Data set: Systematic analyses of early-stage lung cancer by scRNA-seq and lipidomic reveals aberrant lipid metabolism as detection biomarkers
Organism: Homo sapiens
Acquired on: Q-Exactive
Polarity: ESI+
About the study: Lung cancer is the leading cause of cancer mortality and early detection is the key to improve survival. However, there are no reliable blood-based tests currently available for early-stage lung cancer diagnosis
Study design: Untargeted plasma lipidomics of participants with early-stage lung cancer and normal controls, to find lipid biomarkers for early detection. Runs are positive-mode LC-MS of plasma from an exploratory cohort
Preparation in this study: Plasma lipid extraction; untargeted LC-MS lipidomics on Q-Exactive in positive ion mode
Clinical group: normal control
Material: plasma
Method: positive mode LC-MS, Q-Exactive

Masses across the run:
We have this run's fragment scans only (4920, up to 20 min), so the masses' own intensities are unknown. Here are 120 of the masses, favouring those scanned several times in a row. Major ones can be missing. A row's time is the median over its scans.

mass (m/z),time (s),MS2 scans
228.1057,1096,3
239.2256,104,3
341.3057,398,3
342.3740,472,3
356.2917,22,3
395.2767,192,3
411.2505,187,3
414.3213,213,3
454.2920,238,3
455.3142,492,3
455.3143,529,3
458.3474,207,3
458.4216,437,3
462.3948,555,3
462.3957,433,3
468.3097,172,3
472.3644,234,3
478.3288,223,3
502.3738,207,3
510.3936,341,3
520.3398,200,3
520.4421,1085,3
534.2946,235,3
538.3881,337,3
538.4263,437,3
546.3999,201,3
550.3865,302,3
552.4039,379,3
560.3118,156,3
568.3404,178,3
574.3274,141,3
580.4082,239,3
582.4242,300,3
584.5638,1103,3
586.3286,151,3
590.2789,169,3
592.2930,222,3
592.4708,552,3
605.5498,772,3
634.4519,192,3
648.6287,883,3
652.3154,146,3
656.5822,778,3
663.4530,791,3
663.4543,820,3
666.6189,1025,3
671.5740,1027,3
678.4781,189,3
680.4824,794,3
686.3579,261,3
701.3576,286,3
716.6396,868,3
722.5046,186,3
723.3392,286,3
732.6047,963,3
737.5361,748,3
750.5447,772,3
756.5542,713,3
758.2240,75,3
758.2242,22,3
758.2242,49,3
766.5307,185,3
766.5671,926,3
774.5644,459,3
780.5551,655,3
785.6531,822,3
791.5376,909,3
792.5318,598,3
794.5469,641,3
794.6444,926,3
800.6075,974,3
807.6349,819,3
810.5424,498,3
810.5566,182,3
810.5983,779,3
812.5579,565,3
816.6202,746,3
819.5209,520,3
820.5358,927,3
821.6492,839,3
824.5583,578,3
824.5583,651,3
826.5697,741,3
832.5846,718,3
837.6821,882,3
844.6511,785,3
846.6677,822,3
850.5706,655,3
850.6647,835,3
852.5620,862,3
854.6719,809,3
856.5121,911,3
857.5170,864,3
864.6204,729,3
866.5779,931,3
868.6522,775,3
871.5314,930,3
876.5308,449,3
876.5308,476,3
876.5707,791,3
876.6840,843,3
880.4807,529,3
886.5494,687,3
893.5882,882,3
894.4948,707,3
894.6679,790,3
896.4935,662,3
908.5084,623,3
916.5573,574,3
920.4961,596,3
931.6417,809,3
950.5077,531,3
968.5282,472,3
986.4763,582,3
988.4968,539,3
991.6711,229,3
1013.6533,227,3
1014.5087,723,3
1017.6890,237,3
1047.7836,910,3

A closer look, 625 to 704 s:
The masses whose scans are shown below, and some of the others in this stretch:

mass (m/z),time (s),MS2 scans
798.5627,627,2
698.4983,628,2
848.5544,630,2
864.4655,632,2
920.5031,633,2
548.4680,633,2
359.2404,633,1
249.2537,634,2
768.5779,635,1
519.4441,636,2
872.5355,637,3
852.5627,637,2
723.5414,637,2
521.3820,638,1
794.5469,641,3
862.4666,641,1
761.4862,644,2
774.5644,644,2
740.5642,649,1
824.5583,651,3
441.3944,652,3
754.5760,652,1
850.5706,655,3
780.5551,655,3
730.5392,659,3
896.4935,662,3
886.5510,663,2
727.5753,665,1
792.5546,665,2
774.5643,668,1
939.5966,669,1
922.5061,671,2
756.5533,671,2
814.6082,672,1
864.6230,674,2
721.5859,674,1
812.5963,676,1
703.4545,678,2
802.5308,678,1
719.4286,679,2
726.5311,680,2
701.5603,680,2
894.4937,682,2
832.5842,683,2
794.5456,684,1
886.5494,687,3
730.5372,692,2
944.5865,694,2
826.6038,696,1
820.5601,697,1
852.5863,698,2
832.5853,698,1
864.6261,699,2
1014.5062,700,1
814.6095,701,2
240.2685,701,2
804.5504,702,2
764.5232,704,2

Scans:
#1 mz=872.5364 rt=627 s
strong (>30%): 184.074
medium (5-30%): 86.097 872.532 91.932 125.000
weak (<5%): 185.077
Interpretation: Best ion formula, uncertain: C47H80NNaO10P+. Another ion of the same compound would help confirm this.
Peak assignments: 86.097 C5H12N+

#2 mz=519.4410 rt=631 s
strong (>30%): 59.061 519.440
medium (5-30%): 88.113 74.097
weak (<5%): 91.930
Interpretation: Ion formula C31H60NaO4+; adduct and structure open. Another ion of the same compound would help confirm this. Much of the strong signal is not assigned to this ion.

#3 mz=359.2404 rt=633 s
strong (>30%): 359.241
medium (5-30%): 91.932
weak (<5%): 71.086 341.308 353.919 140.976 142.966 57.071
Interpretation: Ion formula C17H36NaO6+; adduct and structure open. Another ion of the same compound would help confirm this.

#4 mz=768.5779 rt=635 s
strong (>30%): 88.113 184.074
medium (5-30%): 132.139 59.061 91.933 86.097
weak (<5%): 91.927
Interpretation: Low-mass fragments fit 132.139 C7H18NO+, 88.113 C5H14N+, 86.097 C5H12N+, 59.061 C2H7N2+.

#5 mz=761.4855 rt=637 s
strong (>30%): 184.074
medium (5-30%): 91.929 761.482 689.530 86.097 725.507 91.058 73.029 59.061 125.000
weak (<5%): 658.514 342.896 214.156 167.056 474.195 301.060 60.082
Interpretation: Low-mass fragments fit 86.097 C5H12N+, 73.029 C3H5O2+, 59.061 C2H7N2+.

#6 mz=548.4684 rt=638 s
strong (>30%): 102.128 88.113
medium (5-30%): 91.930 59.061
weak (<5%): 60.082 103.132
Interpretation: Low-mass fragments fit 102.128 C6H16N+, 88.113 C5H14N+, 59.061 C2H7N2+. Ranked ion formulas (unconfirmed): C34H62NO4+ 0.48.

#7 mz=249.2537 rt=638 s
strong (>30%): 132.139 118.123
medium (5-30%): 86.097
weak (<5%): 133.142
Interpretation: Low-mass fragments fit 132.139 C7H18NO+, 118.123 C6H16NO+.

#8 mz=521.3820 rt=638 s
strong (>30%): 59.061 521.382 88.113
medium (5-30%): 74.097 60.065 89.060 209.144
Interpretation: Ion formula C29H54NaO6+; adduct and structure open. A better scan would help confirm this. Much of the strong signal is not assigned to this ion.

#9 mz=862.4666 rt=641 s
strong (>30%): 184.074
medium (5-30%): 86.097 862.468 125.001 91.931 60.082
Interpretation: Low-mass fragments fit 86.097 C5H12N+, 60.082 C3H10N+.

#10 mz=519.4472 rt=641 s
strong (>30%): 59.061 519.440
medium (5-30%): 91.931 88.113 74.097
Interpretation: Low-mass fragments fit 88.113 C5H14N+, 74.097 C4H12N+, 59.061 C2H7N2+.

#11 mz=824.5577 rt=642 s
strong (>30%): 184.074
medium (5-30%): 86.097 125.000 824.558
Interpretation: Probably PC 36:2, C44H84NO8P, as [M+K]+. Another ion of the same compound would help confirm this.
Peak assignments: 86.097 C5H12N+; 824.558 precursor

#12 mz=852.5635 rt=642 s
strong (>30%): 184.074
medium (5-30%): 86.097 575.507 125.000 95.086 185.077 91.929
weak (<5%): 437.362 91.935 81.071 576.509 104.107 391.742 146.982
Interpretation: Ion formula C43H83NO13P+; adduct and structure open. Likely class: Glycerophospholipids. A better scan would help confirm this.
Peak assignments: 81.071 C6H9+; 95.086 C7H11+; 125.000 C2H6O4P+; 437.362 C27H49O4+; 575.507 C37H67O4+

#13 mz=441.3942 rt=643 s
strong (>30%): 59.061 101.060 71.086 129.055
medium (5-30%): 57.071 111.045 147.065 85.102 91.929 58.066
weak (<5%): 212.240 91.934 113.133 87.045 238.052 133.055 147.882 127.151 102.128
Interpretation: Likely formula C27H52O4 ([M+H]+, ion C27H53O4+). Likely class: Fatty Acyls.
Possible structures for C27H52O4 [M+H]+ (probability): CCCCCCCCCCCCCOC(=O)CCCCC(=O)OCCCCCCCC (in silico), p=0.14; other, p=0.86
Peak assignments: 57.071 C4H9+; 71.086 C5H11+; 85.102 C6H13+; 101.060 C5H9O2+; 111.045 C6H7O2+; 113.133 C8H17+; 129.055 C6H9O3+; 147.065 C6H11O4+

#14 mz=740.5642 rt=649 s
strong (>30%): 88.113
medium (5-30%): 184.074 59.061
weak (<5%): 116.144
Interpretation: Best ion formula, uncertain: C39H80N3NaO6P+. Another ion of the same compound would help confirm this.
Peak assignments: 59.061 C2H7N2+; 88.113 C5H14N+

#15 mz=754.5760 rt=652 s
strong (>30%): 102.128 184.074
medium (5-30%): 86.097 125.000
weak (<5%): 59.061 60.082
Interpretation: Precursor ion composition C43H81NO7P+; no structure assigned.
Peak assignments: 86.097 C5H12N+; 102.128 C6H16N+; 125.000 C2H6O4P+

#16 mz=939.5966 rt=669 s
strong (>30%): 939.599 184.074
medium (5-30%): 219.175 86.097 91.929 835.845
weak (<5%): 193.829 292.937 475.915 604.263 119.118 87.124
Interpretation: Low-mass fragments fit 119.118 C5H15N2O+, 86.097 C5H12N+.

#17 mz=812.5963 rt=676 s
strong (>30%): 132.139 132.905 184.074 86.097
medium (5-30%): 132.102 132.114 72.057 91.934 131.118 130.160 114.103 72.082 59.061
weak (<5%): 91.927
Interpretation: A weak lead: PC 38:4, C46H84NO8P, [M+H]+. The selected precursor is its M+2 isotope peak.

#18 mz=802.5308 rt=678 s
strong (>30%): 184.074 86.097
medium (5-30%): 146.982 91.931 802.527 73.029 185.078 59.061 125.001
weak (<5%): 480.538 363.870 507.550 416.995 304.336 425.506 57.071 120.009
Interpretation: Best ion formula, uncertain: C44H78NNaO8P+. Likely class: Glycerophospholipids.
Peak assignments: 73.029 C3H5O2+; 86.097 C5H12N+; 146.982 C2H5NaO4P+; 507.550 C35H71O+

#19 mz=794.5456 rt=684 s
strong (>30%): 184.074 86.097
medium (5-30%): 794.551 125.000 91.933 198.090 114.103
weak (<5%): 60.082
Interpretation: Best ion formula, uncertain: C45H79NO8P+.

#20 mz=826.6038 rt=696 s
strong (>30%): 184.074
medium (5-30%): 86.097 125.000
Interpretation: Likely formula C46H84NO9P ([M+H]+, ion C46H85NO9P+). Likely class: Glycerophospholipids.
Peak assignments: 86.097 C5H12N+; 125.000 C2H6O4P+

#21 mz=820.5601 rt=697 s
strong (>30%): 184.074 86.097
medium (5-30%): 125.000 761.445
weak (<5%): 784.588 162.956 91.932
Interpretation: Best ion formula, uncertain: C43H83NO11P+. Likely class: Glycerophospholipids.
Peak assignments: 86.097 C5H12N+; 125.000 C2H6O4P+

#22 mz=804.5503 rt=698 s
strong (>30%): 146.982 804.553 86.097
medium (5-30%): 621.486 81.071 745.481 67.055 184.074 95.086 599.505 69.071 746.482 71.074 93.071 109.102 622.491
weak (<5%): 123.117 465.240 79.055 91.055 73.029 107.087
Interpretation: Ion formula C44H80NNaO8P+; adduct and structure open. Likely class: Glycerophospholipids.
Peak assignments: 67.055 C5H7+; 69.071 C5H9+; 81.071 C6H9+; 86.097 C5H12N+; 93.071 C7H9+; 95.086 C7H11+; 109.102 C8H13+; 123.117 C9H15+; 146.982 C2H5NaO4P+; 745.481 C41H71NaO8P+; 804.553 precursor

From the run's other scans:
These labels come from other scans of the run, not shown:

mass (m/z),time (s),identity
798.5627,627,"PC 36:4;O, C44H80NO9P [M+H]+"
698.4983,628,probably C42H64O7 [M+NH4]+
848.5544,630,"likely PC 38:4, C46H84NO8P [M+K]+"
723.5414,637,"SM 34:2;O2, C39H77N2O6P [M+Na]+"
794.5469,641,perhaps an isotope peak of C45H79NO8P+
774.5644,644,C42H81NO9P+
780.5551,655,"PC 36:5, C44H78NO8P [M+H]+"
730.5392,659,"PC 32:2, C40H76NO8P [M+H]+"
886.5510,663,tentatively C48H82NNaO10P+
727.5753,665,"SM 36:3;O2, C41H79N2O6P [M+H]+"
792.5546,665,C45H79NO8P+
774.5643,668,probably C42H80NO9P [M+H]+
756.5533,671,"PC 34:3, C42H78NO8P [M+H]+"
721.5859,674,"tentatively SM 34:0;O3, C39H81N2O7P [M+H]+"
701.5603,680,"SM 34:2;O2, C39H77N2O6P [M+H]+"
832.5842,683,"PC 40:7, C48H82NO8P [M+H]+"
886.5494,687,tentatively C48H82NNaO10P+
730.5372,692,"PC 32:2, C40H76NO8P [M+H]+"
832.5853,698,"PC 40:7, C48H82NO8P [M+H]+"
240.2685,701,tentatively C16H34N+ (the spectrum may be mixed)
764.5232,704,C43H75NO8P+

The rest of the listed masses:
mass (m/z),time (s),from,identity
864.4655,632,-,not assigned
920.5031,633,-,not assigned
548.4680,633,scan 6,not assigned
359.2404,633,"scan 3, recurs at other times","probably C17H36NaO6+ (perhaps background, or a peak's tail)"
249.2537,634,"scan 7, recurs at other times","not assigned (perhaps background, or a peak's tail)"
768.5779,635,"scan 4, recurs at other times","not assigned (perhaps background, or a peak's tail)"
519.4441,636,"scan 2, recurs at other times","probably C31H60NaO4+ (the spectrum may be mixed) (perhaps background, or a peak's tail)"
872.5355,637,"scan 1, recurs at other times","tentatively C47H80NNaO10P+ (perhaps background, or a peak's tail)"
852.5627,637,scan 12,probably C43H83NO13P+
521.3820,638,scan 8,probably C29H54NaO6+ (the spectrum may be mixed)
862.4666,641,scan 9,not assigned
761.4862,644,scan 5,not assigned
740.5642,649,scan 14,tentatively C39H80N3NaO6P+
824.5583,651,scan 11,"likely PC 36:2, C44H84NO8P [M+K]+"
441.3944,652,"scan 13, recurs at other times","probably C27H52O4 [M+H]+ (perhaps background, or a peak's tail)"
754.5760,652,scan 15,C43H81NO7P+
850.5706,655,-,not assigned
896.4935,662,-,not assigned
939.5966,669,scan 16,not assigned
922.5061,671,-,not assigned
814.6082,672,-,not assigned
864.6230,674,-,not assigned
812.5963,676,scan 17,perhaps an isotope peak of C46H85NO8P+
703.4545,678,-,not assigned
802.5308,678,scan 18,tentatively C44H78NNaO8P+
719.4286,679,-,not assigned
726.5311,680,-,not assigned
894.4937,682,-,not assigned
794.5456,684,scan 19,perhaps an isotope peak of C45H79NO8P+
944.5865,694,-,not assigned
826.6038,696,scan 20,probably C46H84NO9P [M+H]+
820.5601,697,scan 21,tentatively C43H83NO11P+
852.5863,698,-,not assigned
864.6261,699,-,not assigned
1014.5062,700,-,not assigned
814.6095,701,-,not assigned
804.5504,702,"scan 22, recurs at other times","C44H80NNaO8P+ (perhaps background, or a peak's tail)"